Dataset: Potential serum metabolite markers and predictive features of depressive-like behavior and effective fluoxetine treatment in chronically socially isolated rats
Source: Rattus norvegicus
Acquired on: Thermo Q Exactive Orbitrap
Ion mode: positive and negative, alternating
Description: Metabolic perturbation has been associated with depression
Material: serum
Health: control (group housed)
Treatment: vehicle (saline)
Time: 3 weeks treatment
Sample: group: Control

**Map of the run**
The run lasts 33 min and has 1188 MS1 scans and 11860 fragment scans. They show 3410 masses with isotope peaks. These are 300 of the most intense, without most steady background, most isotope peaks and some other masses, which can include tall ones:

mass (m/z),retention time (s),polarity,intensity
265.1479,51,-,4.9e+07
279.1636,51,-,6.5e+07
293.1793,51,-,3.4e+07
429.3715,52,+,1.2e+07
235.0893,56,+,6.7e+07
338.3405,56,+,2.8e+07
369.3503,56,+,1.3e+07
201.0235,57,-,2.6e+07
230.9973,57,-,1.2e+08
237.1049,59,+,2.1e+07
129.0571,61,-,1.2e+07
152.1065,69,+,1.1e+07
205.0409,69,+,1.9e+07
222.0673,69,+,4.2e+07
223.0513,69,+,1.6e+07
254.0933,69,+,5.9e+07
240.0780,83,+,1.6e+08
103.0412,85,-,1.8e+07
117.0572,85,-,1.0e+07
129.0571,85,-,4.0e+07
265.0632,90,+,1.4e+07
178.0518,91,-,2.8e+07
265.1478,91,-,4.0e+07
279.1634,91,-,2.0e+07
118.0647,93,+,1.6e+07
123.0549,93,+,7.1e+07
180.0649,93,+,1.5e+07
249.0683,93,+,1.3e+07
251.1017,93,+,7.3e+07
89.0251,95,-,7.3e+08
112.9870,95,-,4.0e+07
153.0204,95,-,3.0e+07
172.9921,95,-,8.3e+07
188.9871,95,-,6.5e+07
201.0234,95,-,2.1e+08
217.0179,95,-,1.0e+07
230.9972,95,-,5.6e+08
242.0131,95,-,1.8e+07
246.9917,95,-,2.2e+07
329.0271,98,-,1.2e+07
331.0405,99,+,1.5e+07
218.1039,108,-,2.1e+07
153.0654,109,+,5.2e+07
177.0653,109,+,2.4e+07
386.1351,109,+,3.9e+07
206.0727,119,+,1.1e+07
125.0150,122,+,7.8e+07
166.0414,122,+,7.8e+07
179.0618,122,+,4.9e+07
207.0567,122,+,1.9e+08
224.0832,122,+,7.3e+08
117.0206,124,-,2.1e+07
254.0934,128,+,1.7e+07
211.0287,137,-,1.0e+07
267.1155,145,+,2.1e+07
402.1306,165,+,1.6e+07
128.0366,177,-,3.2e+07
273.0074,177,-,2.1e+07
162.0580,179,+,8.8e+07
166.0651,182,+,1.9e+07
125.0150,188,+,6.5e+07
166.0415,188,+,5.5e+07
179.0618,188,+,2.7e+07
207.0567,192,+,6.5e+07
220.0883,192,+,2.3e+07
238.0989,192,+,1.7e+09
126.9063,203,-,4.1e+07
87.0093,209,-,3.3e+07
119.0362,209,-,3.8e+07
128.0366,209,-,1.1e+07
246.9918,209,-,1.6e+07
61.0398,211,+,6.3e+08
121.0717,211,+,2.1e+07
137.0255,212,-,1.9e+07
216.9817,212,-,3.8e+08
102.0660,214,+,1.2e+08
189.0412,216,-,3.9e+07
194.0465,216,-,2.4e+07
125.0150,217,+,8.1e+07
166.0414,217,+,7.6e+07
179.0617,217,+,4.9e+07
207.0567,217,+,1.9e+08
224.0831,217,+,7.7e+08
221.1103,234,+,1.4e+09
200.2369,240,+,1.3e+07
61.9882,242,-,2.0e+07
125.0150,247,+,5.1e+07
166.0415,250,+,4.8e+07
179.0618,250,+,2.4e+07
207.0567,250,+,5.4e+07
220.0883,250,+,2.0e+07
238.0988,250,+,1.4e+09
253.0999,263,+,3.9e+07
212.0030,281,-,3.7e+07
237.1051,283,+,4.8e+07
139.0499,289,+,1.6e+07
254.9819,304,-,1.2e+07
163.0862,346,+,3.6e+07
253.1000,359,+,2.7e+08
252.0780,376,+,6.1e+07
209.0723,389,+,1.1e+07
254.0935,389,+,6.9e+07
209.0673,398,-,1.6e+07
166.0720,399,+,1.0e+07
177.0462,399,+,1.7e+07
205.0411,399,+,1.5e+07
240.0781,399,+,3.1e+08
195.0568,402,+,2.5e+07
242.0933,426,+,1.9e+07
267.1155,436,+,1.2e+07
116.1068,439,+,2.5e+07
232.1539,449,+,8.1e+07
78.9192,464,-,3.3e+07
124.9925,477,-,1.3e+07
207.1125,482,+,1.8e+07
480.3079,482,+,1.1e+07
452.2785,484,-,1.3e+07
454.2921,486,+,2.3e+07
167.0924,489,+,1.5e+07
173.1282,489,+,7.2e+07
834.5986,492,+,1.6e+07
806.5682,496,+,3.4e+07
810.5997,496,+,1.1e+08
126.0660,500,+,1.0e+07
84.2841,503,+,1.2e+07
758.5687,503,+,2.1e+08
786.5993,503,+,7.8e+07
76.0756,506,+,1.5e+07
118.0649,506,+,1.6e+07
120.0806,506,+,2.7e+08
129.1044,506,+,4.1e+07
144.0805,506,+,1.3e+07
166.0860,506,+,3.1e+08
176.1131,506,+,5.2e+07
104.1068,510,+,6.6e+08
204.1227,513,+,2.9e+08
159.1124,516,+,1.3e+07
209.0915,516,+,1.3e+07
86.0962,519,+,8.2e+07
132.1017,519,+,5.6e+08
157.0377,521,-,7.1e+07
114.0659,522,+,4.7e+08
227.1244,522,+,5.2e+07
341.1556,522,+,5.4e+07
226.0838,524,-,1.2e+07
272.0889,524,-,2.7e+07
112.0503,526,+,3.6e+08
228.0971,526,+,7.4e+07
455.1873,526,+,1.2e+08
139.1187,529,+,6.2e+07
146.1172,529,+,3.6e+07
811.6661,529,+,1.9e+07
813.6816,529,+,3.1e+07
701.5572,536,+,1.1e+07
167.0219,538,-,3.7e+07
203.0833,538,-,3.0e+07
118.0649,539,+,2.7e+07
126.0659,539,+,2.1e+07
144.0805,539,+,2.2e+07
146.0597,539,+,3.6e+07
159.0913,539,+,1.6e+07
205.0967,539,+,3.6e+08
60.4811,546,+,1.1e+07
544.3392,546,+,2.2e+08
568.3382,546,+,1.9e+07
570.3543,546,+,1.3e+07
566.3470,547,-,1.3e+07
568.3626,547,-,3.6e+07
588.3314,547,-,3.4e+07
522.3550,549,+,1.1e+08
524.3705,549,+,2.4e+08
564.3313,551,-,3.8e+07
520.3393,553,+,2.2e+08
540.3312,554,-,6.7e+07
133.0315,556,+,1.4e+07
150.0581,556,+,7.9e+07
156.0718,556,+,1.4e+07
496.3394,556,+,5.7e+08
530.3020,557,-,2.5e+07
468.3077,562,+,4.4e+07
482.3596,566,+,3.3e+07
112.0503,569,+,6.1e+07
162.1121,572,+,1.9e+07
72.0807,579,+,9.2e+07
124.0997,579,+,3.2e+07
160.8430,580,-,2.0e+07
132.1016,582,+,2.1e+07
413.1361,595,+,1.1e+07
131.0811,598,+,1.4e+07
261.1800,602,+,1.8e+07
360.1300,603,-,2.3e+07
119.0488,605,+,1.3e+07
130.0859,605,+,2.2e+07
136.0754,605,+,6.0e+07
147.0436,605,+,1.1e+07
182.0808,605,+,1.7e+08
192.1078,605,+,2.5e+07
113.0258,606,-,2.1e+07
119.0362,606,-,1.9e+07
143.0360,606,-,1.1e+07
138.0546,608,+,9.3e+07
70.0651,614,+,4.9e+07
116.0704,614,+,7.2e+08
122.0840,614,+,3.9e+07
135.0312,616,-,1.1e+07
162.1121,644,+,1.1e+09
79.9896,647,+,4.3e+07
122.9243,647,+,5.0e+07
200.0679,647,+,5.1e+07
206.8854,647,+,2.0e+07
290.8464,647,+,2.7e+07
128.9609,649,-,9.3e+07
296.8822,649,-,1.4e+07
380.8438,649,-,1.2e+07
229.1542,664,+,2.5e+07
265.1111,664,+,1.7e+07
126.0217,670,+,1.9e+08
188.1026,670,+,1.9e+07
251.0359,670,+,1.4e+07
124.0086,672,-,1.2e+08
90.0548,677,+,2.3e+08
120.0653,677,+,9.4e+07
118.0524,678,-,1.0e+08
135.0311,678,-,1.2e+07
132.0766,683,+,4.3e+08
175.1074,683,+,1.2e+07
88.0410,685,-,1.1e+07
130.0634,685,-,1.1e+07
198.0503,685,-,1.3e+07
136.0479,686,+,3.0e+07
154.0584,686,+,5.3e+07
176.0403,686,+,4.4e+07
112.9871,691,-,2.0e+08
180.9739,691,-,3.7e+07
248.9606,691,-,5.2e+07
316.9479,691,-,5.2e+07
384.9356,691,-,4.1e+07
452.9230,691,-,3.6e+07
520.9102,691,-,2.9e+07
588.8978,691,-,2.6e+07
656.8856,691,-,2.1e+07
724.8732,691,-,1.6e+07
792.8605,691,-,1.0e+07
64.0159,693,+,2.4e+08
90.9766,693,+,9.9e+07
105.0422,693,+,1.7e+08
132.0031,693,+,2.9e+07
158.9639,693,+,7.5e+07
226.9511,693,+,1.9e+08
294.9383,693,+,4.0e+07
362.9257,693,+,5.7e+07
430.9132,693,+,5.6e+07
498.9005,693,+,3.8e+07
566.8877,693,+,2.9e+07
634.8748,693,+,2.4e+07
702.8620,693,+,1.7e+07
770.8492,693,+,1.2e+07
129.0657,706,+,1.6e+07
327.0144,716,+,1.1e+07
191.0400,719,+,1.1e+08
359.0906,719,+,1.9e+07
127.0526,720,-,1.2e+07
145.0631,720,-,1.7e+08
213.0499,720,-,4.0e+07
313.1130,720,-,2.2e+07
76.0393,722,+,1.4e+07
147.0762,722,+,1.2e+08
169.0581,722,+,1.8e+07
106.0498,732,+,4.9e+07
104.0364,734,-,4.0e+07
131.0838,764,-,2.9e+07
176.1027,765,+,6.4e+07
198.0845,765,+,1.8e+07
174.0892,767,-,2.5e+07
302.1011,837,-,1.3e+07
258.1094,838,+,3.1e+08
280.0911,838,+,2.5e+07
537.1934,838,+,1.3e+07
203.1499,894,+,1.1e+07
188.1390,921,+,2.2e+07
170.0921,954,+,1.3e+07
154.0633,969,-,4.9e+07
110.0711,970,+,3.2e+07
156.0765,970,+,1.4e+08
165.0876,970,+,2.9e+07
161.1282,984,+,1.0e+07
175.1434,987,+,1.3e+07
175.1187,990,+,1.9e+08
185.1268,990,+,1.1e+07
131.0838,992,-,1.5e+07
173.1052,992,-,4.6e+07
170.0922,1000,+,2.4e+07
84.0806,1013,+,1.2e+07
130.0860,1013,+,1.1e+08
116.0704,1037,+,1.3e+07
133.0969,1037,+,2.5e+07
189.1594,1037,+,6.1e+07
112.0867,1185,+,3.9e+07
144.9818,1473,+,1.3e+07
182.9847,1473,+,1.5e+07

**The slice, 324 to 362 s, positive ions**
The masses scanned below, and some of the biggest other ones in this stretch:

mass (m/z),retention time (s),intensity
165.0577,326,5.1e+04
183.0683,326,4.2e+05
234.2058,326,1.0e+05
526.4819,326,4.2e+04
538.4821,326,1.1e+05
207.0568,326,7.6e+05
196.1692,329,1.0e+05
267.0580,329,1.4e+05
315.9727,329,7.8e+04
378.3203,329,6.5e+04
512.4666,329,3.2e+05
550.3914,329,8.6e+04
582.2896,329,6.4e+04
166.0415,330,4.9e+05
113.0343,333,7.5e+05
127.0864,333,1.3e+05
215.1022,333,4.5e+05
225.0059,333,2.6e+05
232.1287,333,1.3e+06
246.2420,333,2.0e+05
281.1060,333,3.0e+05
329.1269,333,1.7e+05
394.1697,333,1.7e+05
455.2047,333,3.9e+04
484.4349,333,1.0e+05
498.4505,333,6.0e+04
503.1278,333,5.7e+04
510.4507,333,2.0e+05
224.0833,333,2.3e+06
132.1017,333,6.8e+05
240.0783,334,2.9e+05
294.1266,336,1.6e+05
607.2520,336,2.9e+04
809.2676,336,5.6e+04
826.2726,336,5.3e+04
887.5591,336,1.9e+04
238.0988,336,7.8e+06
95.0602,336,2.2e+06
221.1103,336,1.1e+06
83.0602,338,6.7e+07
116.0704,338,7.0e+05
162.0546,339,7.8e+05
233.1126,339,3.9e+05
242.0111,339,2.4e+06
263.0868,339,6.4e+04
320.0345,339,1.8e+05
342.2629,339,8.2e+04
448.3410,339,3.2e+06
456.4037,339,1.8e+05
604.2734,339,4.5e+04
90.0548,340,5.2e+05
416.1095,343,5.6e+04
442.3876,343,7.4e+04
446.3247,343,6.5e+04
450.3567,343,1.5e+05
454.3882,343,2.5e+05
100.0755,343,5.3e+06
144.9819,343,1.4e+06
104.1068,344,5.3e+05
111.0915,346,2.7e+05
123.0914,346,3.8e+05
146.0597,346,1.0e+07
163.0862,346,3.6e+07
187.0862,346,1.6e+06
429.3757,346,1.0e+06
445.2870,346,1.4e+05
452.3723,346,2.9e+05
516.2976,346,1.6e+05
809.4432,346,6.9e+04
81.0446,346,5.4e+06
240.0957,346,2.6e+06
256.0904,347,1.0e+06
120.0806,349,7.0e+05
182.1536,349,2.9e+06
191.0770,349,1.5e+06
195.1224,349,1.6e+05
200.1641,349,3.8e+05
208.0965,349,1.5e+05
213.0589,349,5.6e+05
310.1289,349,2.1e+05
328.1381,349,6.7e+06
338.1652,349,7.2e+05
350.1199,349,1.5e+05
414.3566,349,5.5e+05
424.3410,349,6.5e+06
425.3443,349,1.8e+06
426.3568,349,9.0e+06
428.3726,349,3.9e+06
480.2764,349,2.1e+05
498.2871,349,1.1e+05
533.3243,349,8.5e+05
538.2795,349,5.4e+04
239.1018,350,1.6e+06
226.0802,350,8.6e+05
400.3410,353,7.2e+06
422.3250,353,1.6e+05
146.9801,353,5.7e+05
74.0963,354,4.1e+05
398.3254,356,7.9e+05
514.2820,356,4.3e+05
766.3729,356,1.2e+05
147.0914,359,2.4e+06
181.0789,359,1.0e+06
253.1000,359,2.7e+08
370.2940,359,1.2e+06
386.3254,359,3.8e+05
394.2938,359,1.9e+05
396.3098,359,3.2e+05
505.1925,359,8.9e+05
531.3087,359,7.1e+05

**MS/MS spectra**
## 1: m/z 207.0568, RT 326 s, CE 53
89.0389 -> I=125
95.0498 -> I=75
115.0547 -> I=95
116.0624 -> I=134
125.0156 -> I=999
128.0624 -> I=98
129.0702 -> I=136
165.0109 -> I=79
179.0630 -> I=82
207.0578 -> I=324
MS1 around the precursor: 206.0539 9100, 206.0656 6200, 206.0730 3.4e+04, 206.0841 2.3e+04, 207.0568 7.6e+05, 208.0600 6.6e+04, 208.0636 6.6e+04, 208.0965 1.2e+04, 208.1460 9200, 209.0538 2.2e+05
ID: Ion formula C12H12ClO+; adduct and structure open. (p = 0.99).
Peak formulas, by exact mass: 207.0578 = C12H12ClO+ (precursor); 179.0630 = C11H12Cl+; 165.0109 = C9H6ClO+; 129.0702 = C10H9+; 125.0156 = C7H6Cl+; 116.0624 = C9H8+•; 115.0547 = C9H7+; 95.0498 = C6H7O+; 89.0389 = C7H5+

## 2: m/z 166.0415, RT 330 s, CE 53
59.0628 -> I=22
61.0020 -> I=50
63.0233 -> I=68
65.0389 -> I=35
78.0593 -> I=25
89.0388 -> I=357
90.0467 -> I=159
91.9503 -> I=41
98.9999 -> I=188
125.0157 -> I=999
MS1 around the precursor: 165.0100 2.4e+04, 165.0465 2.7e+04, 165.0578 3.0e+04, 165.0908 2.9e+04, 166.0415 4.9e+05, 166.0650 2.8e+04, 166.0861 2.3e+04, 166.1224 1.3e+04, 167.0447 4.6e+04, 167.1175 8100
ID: Ion formula C9H9ClN+; adduct and structure open. (p = 0.99).
Peak formulas, by exact mass: 125.0157 = C7H6Cl+; 98.9999 = C5H4Cl+; 90.0467 = C7H6+•; 89.0388 = C7H5+; 63.0233 = C5H3+

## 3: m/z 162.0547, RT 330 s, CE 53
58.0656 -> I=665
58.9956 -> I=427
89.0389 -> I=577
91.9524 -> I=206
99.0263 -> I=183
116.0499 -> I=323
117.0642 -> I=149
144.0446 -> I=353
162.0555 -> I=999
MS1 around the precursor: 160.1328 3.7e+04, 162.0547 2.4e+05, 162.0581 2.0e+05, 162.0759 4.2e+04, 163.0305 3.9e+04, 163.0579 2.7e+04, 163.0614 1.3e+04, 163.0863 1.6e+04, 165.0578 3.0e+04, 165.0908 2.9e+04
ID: Likely formula C9H7NO2 ([M+H]+, ion C9H8NO2+). The spectrum may be mixed.

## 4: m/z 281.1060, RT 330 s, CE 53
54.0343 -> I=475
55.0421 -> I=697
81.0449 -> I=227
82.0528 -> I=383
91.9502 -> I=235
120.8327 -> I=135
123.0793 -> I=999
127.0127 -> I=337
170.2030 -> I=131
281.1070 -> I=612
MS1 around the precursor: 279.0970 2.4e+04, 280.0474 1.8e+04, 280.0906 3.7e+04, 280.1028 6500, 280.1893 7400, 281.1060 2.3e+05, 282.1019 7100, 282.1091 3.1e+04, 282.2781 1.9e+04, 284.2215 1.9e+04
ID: Likely formula C12H16N4O2S ([M+H]+, ion C12H17N4O2S+). (p = 0.72).
Peak formulas, by exact mass: 281.1070 = C12H17N4O2S+ (precursor); 123.0793 = C6H9N3+•; 81.0449 = C4H5N2+; 54.0343 = C3H4N+
Candidates for C12H16N4O2S [M+H]+, with the chance of each: 50% Cc1ncc(Cn2c(C)c(CCO)sc2=O)c(N)n1; 50% not listed

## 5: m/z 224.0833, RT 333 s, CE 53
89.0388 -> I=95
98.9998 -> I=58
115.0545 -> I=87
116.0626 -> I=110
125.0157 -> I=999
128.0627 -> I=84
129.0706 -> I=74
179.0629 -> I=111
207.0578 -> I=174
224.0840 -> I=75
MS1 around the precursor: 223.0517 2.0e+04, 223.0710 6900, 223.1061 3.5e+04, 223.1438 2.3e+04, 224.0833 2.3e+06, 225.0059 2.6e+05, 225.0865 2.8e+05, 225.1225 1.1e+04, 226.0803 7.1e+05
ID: [M+H]+ of C12H14ClNO. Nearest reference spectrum Norketamine, O=C1CCCCC1(N)c1ccccc1Cl; the fit is partial, so an isomer is as likely.
Peak formulas, by exact mass: 224.0840 = C12H15ClNO+ (precursor); 207.0578 = C12H12ClO+; 179.0629 = C11H12Cl+; 129.0706 = C10H9+; 125.0157 = C7H6Cl+; 116.0626 = C9H8+•; 115.0545 = C9H7+

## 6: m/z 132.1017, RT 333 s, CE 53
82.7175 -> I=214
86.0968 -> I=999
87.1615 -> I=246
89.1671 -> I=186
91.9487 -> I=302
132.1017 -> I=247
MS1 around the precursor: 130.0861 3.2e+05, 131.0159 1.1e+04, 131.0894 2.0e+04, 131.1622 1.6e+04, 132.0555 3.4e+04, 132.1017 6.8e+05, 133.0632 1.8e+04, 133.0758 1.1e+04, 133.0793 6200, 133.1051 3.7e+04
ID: Likely formula C6H13NO2 ([M+H]+, ion C6H14NO2+). (p = 0.71). Class: Carboxylic acids and derivatives. A better scan would help confirm this.
Peak formulas, by exact mass: 132.1017 = C6H14NO2+ (precursor); 86.0968 = C5H12N+
Candidates for C6H13NO2 [M+H]+, with the chance of each: 25% Isoleucine, CCC(C)C(N)C(=O)O; 4% Leucine, CC(C)CC(N)C(=O)O; 71% not listed

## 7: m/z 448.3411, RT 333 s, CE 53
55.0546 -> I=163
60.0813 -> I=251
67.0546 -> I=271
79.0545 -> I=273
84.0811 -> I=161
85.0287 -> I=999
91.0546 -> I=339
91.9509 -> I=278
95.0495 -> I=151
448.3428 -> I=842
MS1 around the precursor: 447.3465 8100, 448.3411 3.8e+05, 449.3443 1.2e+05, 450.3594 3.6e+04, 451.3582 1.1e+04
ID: Tentative: CAR 20:4 (C27H45NO4, [M+H]+). The chain is known only by its carbons and double bonds.
Peak formulas, by exact mass: 448.3428 = C27H46NO4+ (precursor); 91.0546 = C7H7+; 85.0287 = C4H5O2+; 84.0811 = C5H10N+; 79.0545 = C6H7+; 67.0546 = C5H7+; 60.0813 = C3H10N+; 55.0546 = C4H7+

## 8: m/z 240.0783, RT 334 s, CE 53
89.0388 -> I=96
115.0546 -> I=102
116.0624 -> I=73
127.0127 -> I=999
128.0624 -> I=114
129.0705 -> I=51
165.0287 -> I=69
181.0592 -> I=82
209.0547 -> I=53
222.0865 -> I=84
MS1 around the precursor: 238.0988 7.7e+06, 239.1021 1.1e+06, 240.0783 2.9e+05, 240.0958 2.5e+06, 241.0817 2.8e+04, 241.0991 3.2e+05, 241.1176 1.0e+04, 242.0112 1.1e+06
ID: No formula scored well. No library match. The spectrum may be mixed.

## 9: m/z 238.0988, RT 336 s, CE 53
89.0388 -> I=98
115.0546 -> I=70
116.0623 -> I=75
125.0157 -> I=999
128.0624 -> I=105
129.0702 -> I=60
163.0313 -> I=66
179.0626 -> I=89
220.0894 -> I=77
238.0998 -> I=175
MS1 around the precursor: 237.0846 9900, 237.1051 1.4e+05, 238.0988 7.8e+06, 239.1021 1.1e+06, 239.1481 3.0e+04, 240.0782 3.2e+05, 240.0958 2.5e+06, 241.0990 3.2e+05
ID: Level 2: Ketamine | C13H16ClNO | [M+H]+ | c1cccc(Cl)c1C1(NC)CCCCC1=O.
Peak formulas, by exact mass: 238.0998 = C13H17ClNO+ (precursor); 163.0313 = C10H8Cl+; 129.0702 = C10H9+; 128.0624 = C10H8+•; 125.0157 = C7H6Cl+ chlorobenzyl; 115.0546 = C9H7+; 89.0388 = C7H5+

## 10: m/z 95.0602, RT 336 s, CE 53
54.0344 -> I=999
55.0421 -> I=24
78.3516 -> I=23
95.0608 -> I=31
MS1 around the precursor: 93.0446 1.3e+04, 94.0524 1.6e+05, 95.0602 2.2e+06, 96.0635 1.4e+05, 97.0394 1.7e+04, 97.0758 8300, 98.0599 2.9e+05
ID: Ion formula C5H7N2+; adduct and structure open. (p = 1.00).
Peak formulas, by exact mass: 95.0608 = C5H7N2+ (precursor); 54.0344 = C3H4N+

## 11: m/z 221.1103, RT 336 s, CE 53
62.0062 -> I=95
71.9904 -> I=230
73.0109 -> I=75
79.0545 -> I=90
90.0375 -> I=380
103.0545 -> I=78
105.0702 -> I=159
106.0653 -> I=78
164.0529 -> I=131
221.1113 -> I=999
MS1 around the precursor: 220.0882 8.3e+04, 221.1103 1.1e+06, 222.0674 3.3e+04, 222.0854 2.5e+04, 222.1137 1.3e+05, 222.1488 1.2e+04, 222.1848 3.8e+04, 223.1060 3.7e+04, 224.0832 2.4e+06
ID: [M+H]+, C12H16N2S, Cc1cccc(C)c1NC1=NCCCS1, Xylazine [level 2].
Peak formulas, by exact mass: 221.1113 = C12H17N2S+ (precursor); 164.0529 = C9H10NS+; 106.0653 = C7H8N+; 105.0702 = C8H9+; 103.0545 = C8H7+; 90.0375 = C3H8NS+; 73.0109 = C3H5S+; 71.9904 = C2H2NS+; 62.0062 = CH4NS+

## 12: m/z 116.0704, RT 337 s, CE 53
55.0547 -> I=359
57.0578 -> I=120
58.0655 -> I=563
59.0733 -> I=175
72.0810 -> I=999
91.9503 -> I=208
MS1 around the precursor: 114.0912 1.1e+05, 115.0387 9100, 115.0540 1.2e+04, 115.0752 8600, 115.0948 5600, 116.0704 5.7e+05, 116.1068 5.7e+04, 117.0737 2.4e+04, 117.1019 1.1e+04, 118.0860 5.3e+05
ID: Likely formula C5H9NO2 ([M+H]+, ion C5H10NO2+). (p = 0.83).
Peak formulas, by exact mass: 72.0810 = C4H10N+; 58.0655 = C3H8N+; 55.0547 = C4H7+

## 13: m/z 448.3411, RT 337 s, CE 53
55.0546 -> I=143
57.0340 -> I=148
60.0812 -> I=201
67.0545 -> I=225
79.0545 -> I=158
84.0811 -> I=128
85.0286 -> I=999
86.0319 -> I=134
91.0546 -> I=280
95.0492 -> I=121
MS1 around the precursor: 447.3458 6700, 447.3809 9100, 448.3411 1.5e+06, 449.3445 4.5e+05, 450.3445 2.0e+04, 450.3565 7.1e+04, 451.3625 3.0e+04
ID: [M+H]+ of C27H45NO4. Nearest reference: CAR 20:4; the fit is partial.
Peak formulas, by exact mass: 91.0546 = C7H7+; 85.0286 = C4H5O2+; 84.0811 = C5H10N+; 79.0545 = C6H7+; 67.0545 = C5H7+; 60.0812 = C3H10N+; 57.0340 = C3H5O+; 55.0546 = C4H7+

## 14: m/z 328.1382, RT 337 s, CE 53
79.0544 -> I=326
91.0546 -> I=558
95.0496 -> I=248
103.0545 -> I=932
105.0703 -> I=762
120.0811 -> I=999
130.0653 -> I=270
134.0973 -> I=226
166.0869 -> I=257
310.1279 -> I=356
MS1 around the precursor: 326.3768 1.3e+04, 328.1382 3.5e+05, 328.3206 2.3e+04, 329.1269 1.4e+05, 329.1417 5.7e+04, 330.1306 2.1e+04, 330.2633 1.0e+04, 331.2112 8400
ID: Likely formula C15H21NO7 ([M+H]+, ion C15H22NO7+). (p = 0.98).
Peak formulas, by exact mass: 166.0869 = C9H12NO2+; 134.0973 = C9H12N+; 130.0653 = C9H8N+; 120.0811 = C8H10N+; 105.0703 = C8H9+; 103.0545 = C8H7+; 95.0496 = C6H7O+; 91.0546 = C7H7+; 79.0544 = C6H7+
Candidates for C15H21NO7 [M+H]+, with the chance of each: 13% O=CC(NC(Cc1ccccc1)C(=O)O)C(O)C(O)C(O)CO; 5% O=C(O)C(Cc1ccccc1)NC1OC(CO)C(O)C(O)C1O (in silico); 82% not listed

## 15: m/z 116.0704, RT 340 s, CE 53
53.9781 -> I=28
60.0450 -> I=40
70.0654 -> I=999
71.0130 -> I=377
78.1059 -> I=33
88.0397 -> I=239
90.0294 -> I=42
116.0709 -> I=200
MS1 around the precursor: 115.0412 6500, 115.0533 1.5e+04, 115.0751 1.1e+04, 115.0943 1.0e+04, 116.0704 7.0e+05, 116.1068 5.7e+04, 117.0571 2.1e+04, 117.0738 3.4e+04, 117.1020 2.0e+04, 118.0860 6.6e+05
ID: Likely formula C5H9NO2 ([M+H]+, ion C5H10NO2+). (p = 0.88).
Peak formulas, by exact mass: 116.0709 = C5H10NO2+ (precursor); 88.0397 = C3H6NO2+; 71.0130 = C3H3O2+; 70.0654 = C4H8N+; 60.0450 = C2H6NO+
Candidates for C5H9NO2 [M+H]+, with the chance of each: 41% Proline, O=C(O)C1CCCN1; 59% not listed

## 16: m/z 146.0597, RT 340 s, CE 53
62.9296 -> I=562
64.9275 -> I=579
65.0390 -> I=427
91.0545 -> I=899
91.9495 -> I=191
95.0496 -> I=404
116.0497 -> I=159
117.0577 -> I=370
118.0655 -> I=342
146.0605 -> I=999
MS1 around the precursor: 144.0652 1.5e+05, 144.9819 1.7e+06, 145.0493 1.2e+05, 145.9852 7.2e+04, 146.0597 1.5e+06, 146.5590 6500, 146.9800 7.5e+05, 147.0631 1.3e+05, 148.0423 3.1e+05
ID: Ion formula C9H8NO+; adduct and structure open. (p = 0.90).
Peak formulas, by exact mass: 146.0605 = C9H8NO+ (precursor); 118.0655 = C8H8N+; 117.0577 = C8H7N+•; 116.0497 = C8H6N+; 91.0545 = C7H7+; 65.0390 = C5H5+

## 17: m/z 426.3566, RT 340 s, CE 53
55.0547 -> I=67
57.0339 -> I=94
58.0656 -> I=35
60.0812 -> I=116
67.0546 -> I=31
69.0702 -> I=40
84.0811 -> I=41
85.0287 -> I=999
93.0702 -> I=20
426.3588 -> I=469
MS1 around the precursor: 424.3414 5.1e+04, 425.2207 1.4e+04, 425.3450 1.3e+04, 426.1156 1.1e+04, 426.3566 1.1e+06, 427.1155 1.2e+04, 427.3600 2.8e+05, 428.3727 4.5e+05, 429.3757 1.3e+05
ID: CAR 18:1, C25H47NO4, [M+H]+ (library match).
Peak formulas, by exact mass: 426.3588 = C25H48NO4+ (precursor); 85.0287 = C4H5O2+; 69.0702 = C5H9+; 67.0546 = C5H7+; 60.0812 = C3H10N+; 57.0339 = C3H5O+; 55.0547 = C4H7+

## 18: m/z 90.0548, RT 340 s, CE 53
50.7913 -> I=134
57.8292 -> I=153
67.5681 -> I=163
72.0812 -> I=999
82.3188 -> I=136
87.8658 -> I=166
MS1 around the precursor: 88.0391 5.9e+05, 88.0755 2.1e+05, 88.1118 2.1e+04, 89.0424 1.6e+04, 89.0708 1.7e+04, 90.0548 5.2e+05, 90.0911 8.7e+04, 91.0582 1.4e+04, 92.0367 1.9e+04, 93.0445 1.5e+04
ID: Ion formula C3H8NO2+; adduct and structure open. A better scan would help confirm this. Much of the strong signal is not assigned to this ion.

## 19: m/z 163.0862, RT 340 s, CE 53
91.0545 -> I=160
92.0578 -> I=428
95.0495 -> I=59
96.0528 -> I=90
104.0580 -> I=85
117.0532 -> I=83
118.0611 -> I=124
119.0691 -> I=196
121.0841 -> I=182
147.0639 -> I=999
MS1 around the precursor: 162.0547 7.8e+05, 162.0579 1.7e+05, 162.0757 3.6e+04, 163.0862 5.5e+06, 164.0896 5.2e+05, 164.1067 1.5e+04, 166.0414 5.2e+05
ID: Reads as siloxane background ion. (p = 0.95)

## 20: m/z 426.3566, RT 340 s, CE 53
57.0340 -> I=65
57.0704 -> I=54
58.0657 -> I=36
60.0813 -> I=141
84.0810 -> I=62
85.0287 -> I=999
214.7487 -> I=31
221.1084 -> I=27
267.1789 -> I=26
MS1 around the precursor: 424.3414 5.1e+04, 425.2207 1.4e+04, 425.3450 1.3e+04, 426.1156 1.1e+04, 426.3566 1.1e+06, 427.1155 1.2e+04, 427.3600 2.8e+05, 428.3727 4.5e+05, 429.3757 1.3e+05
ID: Ion formula C25H48NO4+; adduct and structure open. (p = 1.00). Class: Fatty Acyls.
Peak formulas, by exact mass: 85.0287 = C4H5O2+; 84.0810 = C5H10N+; 60.0813 = C3H10N+; 57.0704 = C4H9+; 57.0340 = C3H5O+

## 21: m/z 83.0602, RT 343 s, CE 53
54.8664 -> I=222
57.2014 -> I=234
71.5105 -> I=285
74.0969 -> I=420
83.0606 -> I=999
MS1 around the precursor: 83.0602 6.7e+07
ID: Ion formula C4H7N2+; adduct and structure open. A better scan would help confirm this.

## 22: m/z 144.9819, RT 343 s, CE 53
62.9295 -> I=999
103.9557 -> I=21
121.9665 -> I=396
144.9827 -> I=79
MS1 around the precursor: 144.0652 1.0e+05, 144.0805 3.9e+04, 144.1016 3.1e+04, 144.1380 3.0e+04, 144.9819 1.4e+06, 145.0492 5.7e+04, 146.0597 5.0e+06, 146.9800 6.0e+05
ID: Reads as inorganic or metal-containing ion. (p = 0.80)

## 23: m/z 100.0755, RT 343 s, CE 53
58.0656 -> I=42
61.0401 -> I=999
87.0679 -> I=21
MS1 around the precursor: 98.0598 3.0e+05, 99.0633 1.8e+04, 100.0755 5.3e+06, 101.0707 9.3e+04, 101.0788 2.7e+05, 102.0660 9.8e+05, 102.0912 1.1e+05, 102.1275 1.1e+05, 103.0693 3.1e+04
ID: Ion formula C5H10NO+; adduct and structure open. Much of the strong signal is not assigned to this ion.

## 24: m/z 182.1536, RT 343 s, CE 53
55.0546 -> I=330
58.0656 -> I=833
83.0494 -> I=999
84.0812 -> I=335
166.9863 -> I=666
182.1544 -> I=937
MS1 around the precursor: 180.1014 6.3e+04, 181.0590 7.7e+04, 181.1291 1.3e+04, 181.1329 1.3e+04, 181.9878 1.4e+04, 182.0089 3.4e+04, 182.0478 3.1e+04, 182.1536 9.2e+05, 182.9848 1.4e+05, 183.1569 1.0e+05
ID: Ion formula C11H20NO+; adduct and structure open. (p = 0.99).
Peak formulas, by exact mass: 182.1544 = C11H20NO+ (precursor); 84.0812 = C5H10N+; 83.0494 = C5H7O+; 58.0656 = C3H8N+; 55.0546 = C4H7+
Candidates for C11H20NO [M]+, with the chance of each: 10% CC(C)=CC(=O)C1CCC[N+]1(C)C (in silico); 90% not listed

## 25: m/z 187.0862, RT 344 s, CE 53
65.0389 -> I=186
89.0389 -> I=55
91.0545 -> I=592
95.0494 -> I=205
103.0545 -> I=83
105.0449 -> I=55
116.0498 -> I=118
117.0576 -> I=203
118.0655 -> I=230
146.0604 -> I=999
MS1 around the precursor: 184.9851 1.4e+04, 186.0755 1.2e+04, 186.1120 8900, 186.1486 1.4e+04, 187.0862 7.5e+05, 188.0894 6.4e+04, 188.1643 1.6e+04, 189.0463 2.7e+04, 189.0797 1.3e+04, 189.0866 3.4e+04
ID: Ion formula C11H11N2O+; adduct and structure open. (p = 0.99).
Peak formulas, by exact mass: 146.0604 = C9H8NO+; 118.0655 = C8H8N+; 117.0576 = C8H7N+•; 116.0498 = C8H6N+; 105.0449 = C6H5N2+; 103.0545 = C8H7+; 95.0494 = C6H7O+; 91.0545 = C7H7+; 89.0389 = C7H5+; 65.0389 = C5H5+

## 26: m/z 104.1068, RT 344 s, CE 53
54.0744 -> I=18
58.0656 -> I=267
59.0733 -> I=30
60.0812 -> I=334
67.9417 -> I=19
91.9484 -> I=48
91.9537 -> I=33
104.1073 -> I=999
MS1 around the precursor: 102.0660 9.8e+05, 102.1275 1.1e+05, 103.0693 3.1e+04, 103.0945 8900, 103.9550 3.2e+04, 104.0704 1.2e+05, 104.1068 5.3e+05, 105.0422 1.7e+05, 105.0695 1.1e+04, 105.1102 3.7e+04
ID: Tentatively Choline, C[N+](C)(C)CCO or a related isomer (C5H14NO, [M]+). (p = 0.61).
Peak formulas, by exact mass: 104.1073 = C5H14NO+ (precursor); 60.0812 = C3H10N+; 58.0656 = C3H8N+
Candidates for C5H14NO [M]+, with the chance of each: 23% Choline, C[N+](C)(C)CCO; 77% not listed

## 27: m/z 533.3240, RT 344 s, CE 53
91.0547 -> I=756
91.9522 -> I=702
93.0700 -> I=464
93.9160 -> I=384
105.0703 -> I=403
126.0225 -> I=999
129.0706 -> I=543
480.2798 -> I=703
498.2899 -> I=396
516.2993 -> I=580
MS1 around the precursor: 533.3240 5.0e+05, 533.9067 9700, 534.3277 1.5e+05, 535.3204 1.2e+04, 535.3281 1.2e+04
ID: Likely formula C26H45NO7S ([M+NH4]+, ion C26H49N2O7S+). (p = 0.96). Class: Steroids and steroid derivatives.
Peak formulas, by exact mass: 516.2993 = C26H46NO7S+; 498.2899 = C26H44NO6S+; 480.2798 = C26H42NO5S+; 129.0706 = C10H9+; 126.0225 = C2H8NO3S+; 105.0703 = C8H9+; 93.0700 = C7H9+; 91.0547 = C7H7+
Candidates for C26H45NO7S [M+NH4]+, with the chance of each: 15% taurohyocholic acid, CC(CCC(=O)NCCS(=O)(=O)O)C1CCC2C3C(O)C(O)C4CC(O)CCC4(C)C3CCC12C; 14% CC(CCC(=O)NCCS(=O)(=O)O)C1CCC2C3(O)CCC4CC(O)CCC4(C)C3CC(O)C12C; 8% CC(CCC(=O)O)C1CCC2C3C(O)CC4CC(NCCS(=O)(=O)O)CCC4(C)C3CC(O)C12C; 7% Taurocholic acid, CC(CCC(=O)NCCS(=O)(=O)O)C1CCC2C3C(O)CC4CC(O)CCC4(C)C3CC(O)C12C; 5% CC(CCC(=O)NCCS(=O)(=O)O)C1CCC2(O)C3C(O)CC4CC(O)CCC4(C)C3CCC12C; 51% not listed

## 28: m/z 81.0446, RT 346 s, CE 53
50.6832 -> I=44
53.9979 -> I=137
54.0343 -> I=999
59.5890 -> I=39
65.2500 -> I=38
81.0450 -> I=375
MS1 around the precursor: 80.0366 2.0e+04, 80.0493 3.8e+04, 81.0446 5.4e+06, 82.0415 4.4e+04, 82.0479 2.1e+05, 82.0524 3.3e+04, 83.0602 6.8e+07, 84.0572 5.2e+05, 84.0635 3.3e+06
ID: Likely formula C4H4N2 ([M+H]+, ion C4H5N2+). (p = 0.88).
Peak formulas, by exact mass: 81.0450 = C4H5N2+ (precursor); 54.0343 = C3H4N+
Candidates for C4H4N2 [M+H]+, with the chance of each: 29% Pyrimidine, c1cncnc1; 7% Pyridazine, c1ccnnc1; 7% Pyrazine, c1cnccn1; 57% not listed

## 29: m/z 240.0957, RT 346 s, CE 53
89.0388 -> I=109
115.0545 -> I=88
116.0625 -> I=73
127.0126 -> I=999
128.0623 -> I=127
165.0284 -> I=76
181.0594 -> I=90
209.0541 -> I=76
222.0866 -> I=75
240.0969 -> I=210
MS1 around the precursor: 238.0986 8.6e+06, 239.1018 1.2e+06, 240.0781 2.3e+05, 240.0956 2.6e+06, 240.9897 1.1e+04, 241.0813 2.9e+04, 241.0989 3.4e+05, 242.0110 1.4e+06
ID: Ion formula C13H17ClNO+; adduct and structure open. The selected precursor is its M+2 isotope peak.

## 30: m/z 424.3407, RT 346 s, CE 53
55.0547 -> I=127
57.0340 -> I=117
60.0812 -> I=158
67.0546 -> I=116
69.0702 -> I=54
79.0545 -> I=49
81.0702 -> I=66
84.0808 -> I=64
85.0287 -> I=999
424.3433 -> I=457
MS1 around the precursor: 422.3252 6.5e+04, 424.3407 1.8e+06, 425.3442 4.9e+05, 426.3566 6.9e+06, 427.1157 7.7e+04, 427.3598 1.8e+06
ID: Ion formula C25H46NO4+; adduct and structure open. (p = 1.00). Class: Fatty Acyls.
Peak formulas, by exact mass: 424.3433 = C25H46NO4+ (precursor); 85.0287 = C4H5O2+; 84.0808 = C5H10N+; 81.0702 = C6H9+; 79.0545 = C6H7+; 69.0702 = C5H9+; 67.0546 = C5H7+; 60.0812 = C3H10N+; 57.0340 = C3H5O+; 55.0547 = C4H7+

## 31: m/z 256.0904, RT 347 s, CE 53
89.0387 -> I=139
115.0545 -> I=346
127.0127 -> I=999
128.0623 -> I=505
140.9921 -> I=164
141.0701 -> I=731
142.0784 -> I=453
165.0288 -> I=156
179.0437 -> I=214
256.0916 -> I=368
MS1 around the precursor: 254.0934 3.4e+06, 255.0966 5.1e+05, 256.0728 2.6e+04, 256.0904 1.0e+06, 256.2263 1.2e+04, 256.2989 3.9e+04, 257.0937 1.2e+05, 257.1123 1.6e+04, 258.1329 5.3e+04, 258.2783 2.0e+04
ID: Likely formula C13H16ClNO2 ([M+H]+, ion C13H17ClNO2+). The selected precursor is its M+2 isotope peak. (p = 0.77)

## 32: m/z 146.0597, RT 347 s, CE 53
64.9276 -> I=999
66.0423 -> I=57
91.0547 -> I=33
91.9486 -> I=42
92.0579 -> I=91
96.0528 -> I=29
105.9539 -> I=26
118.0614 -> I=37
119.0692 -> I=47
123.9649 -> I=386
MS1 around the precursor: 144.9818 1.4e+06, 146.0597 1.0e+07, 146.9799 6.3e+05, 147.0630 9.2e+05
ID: Ion formula C9H8NO+; adduct and structure open. A better scan would help confirm this. Much of the strong signal is not assigned to this ion.

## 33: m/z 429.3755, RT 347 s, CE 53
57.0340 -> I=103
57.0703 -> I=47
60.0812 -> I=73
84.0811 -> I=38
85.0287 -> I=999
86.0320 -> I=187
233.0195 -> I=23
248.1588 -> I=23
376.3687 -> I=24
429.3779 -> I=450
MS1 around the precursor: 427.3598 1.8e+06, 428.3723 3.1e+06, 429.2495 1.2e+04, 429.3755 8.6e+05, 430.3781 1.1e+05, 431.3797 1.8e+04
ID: Ranked ion formulas (unconfirmed): C26H53O2S+, score 0.09. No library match.

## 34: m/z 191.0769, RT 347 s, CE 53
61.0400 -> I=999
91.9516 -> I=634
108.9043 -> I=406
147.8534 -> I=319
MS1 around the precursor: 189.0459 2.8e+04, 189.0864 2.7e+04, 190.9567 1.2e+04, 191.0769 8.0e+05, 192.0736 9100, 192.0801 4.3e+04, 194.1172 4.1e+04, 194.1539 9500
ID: Ion formula C5H11N4O4+; adduct and structure open. A better scan would help confirm this. Much of the strong signal is not assigned to this ion.

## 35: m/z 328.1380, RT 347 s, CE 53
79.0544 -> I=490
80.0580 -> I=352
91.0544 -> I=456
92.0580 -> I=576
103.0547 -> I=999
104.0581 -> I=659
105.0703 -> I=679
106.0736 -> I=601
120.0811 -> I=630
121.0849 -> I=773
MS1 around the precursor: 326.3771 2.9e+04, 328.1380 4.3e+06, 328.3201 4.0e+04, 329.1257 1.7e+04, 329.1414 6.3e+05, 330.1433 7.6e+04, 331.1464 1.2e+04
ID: Ion formula probably C15H22NO7+. (p = 0.61).
Peak formulas, by exact mass: 120.0811 = C8H10N+; 105.0703 = C8H9+; 103.0547 = C8H7+; 91.0544 = C7H7+; 79.0544 = C6H7+

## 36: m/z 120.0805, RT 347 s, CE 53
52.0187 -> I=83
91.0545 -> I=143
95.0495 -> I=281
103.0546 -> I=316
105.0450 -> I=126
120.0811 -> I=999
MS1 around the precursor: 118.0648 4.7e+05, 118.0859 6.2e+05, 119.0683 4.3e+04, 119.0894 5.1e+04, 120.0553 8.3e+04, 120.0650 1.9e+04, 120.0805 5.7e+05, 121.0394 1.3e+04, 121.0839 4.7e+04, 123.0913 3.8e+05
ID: Elutes with scan 14, whose fragments include this mass, so it may be a piece formed before the scan. From this scan alone: Ion formula C8H10N+; adduct and structure open. (p = 1.00).
Peak formulas, by exact mass: 120.0811 = C8H10N+ (precursor); 103.0546 = C8H7+; 91.0545 = C7H7+; 52.0187 = C3H2N+

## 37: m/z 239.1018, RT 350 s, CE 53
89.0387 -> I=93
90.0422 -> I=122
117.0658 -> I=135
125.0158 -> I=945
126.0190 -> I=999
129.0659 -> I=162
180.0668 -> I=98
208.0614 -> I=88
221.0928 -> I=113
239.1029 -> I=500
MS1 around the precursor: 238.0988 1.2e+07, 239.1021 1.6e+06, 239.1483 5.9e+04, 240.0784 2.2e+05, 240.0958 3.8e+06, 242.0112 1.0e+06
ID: Ion formula C13H17ClNO+; adduct and structure open. The selected precursor is its M+1 isotope peak.

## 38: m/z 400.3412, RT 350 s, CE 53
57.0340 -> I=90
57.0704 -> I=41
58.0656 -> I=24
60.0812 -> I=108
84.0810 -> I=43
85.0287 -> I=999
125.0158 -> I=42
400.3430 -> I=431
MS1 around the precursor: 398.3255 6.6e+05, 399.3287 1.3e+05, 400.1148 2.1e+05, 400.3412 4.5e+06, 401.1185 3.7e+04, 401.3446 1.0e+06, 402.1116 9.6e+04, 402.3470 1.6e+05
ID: Ion formula C23H46NO4+; adduct and structure open. (p = 1.00).
Peak formulas, by exact mass: 400.3430 = C23H46NO4+ (precursor); 85.0287 = C4H5O2+; 84.0810 = C5H10N+; 60.0812 = C3H10N+; 57.0704 = C4H9+; 57.0340 = C3H5O+

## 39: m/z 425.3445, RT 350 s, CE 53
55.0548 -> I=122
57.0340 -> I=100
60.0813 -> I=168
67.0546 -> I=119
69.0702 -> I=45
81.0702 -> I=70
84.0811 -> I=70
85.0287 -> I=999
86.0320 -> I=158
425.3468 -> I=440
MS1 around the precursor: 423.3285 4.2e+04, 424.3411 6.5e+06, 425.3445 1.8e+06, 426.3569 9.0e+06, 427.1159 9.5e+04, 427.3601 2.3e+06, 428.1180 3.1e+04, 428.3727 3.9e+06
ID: Ion formula C25H46NO4+; adduct and structure open. The selected precursor is its M+1 isotope peak. (p = 0.96)

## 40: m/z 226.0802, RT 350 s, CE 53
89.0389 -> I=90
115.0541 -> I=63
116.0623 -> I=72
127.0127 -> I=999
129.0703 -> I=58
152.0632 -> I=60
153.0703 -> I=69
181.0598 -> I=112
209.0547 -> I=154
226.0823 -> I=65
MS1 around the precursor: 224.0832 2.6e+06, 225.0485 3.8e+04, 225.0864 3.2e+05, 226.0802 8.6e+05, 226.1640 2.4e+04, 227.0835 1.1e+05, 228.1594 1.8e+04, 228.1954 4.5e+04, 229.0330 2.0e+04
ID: Ion formula C12H15ClNO+; adduct and structure open. The selected precursor is its M+2 isotope peak.

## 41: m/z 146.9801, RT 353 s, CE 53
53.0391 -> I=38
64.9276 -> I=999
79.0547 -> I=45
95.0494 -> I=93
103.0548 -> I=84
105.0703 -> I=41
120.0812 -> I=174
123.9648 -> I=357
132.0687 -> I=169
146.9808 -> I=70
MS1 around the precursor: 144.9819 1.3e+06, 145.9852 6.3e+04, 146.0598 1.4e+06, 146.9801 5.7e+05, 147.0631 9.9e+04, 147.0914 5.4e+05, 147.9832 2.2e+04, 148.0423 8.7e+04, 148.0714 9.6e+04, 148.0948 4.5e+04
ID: Reads as inorganic or metal-containing ion. A better scan would help confirm this. (p = 0.78) The spectrum may be mixed.

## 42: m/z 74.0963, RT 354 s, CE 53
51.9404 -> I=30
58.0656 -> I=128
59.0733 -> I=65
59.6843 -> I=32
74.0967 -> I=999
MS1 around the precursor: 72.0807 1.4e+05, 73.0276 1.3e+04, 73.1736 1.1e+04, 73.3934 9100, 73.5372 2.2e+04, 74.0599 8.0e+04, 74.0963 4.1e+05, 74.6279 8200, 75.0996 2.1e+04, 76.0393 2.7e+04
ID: Ion formula C4H12N+; adduct and structure open. (p = 0.99). Class: Organonitrogen compounds.
Peak formulas, by exact mass: 74.0967 = C4H12N+ (precursor); 58.0656 = C3H8N+

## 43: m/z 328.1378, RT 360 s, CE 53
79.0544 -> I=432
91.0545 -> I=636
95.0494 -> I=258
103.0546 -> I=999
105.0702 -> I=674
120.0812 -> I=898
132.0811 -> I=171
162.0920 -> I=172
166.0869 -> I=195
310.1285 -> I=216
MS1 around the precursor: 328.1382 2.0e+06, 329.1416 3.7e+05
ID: Likely formula C15H21NO7 ([M+H]+, ion C15H22NO7+). (p = 0.98).
Peak formulas, by exact mass: 310.1285 = C15H20NO6+; 166.0869 = C9H12NO2+; 162.0920 = C10H12NO+; 132.0811 = C9H10N+; 120.0812 = C8H10N+; 105.0702 = C8H9+; 103.0546 = C8H7+; 95.0494 = C6H7O+; 91.0545 = C7H7+; 79.0544 = C6H7+
Candidates for C15H21NO7 [M+H]+, with the chance of each: 13% O=CC(NC(Cc1ccccc1)C(=O)O)C(O)C(O)C(O)CO; 5% O=C(O)C(Cc1ccccc1)NC1OC(CO)C(O)C(O)C1O (in silico); 82% not listed

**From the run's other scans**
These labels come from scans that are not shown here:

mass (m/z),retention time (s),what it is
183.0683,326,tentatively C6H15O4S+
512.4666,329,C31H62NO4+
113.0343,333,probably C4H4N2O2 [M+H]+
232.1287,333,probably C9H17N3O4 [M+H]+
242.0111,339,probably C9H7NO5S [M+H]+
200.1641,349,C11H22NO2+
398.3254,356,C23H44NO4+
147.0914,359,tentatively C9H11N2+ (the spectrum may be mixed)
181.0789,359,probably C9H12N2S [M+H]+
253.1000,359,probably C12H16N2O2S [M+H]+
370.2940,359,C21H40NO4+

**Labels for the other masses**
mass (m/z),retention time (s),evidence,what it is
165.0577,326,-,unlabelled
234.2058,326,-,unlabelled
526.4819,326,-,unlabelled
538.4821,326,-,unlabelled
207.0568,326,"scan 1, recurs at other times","C12H12ClO+ (perhaps background, or a peak's tail)"
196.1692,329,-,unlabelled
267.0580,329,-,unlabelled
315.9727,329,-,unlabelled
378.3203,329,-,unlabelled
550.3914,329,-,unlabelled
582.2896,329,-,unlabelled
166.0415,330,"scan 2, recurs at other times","C9H9ClN+ (perhaps background, or a peak's tail)"
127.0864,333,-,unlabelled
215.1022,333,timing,probably [M+H-NH3]+ of the molecule that gives 232.1287 (C9H17N3O4)
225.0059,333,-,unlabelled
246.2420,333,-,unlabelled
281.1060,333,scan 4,probably C12H16N4O2S [M+H]+
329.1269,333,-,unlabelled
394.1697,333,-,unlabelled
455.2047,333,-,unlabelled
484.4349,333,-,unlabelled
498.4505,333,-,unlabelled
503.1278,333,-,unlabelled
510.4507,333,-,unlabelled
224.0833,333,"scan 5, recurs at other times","tentatively Norketamine or an isomer, C12H14ClNO [M+H]+ (perhaps background, or a peak's tail)"
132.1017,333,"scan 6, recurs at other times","probably C6H13NO2 [M+H]+ (perhaps background, or a peak's tail)"
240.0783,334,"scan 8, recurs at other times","unlabelled (perhaps background, or a peak's tail)"
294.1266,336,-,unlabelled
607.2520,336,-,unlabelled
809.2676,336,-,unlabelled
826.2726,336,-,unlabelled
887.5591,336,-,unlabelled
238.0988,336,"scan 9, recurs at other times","putatively Ketamine, C13H16ClNO [M+H]+ (perhaps background, or a peak's tail)"
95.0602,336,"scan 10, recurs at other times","C5H7N2+ (perhaps background, or a peak's tail)"
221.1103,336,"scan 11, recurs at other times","putatively Xylazine, C12H16N2S [M+H]+ (perhaps background, or a peak's tail)"
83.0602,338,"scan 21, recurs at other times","probably C4H7N2+ (perhaps background, or a peak's tail)"
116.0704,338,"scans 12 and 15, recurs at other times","probably C5H9NO2 [M+H]+ (perhaps background, or a peak's tail)"
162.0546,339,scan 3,probably C9H7NO2 [M+H]+ (the spectrum may be mixed)
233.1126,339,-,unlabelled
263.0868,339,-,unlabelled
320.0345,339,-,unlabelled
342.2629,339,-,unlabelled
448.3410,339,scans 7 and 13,"tentatively CAR 20:4 or an isomer, C27H45NO4 [M+H]+"
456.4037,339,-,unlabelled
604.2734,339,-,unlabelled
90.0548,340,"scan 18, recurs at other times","probably C3H8NO2+ (the spectrum may be mixed) (perhaps background, or a peak's tail)"
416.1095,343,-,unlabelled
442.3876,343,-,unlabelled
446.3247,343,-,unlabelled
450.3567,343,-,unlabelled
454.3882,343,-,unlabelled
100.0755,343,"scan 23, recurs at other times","probably C5H10NO+ (the spectrum may be mixed) (perhaps background, or a peak's tail)"
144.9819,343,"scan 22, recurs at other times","probably an inorganic or metal-containing ion (perhaps background, or a peak's tail)"
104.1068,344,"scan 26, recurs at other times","tentatively Choline or an isomer, C5H14NO [M]+ (perhaps background, or a peak's tail)"
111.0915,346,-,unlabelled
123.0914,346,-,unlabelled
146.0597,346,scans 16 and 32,C9H8NO+
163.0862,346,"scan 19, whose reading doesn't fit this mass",unlabelled
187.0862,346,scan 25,C11H11N2O+
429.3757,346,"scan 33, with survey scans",probably an isotope peak of 428.3726
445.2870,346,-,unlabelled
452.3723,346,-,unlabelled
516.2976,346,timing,probably [M+H]+ of the molecule that gives 533.3243 (C26H45NO7S)
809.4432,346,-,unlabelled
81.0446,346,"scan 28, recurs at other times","probably C4H4N2 [M+H]+ (perhaps background, or a peak's tail)"
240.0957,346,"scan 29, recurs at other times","perhaps an isotope peak of C13H17ClNO+ (perhaps background, or a peak's tail)"
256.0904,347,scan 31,perhaps an isotope peak of C13H17ClNO2+
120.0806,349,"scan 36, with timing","C8H10N+, probably an in-source fragment of the molecule that gives 328.1381 (C15H21NO7)"
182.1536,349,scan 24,C11H20NO+
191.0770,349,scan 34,probably C5H11N4O4+ (the spectrum may be mixed)
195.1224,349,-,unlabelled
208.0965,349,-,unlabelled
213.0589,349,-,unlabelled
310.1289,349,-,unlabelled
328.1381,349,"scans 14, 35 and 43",probably C15H21NO7 [M+H]+
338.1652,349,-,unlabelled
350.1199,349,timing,probably [M+Na]+ of the molecule that gives 328.1381 (C15H21NO7)
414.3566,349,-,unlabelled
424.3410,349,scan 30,C25H46NO4+
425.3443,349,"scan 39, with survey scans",probably an isotope peak of 424.3410
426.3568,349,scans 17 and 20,"putatively CAR 18:1, C25H47NO4 [M+H]+"
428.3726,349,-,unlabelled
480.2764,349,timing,probably [M+H-2H2O]+ of the molecule that gives 533.3243 (C26H45NO7S)
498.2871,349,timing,probably [M+H-H2O]+ of the molecule that gives 533.3243 (C26H45NO7S)
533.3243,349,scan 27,probably C26H45NO7S [M+NH4]+
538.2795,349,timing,probably [M+Na]+ of the molecule that gives 533.3243 (C26H45NO7S)
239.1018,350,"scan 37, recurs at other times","perhaps an isotope peak of C13H17ClNO+ (perhaps background, or a peak's tail)"
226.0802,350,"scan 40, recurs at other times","perhaps an isotope peak of C12H15ClNO+ (perhaps background, or a peak's tail)"
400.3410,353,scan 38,C23H46NO4+
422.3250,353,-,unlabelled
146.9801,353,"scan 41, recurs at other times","probably an inorganic or metal-containing ion (perhaps background, or a peak's tail)"
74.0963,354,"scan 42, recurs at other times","C4H12N+ (perhaps background, or a peak's tail)"
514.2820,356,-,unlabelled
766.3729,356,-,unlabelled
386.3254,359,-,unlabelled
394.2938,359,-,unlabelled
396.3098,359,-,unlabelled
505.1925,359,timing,probably [2M+H]+ of the molecule that gives 253.1000 (C12H16N2O2S)
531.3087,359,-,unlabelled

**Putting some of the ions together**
- At 333 s, 2 masses probably come from one molecule, C9H17N3O4: 232.1287 [M+H]+ and 215.1022 [M+H-NH3]+.
- At 349 s, 3 masses probably come from one molecule, C15H21NO7: 328.1381 [M+H]+, 350.1199 [M+Na]+ and 120.0806 fragment.
- At 349 s, 5 masses probably come from one molecule, C26H45NO7S: 533.3243 [M+NH4]+, 516.2976 [M+H]+, 538.2795 [M+Na]+, 498.2871 [M+H-H2O]+ and 480.2764 [M+H-2H2O]+.
- At 359 s, 2 masses probably come from one molecule, C12H16N2O2S: 253.1000 [M+H]+ and 505.1925 [2M+H]+.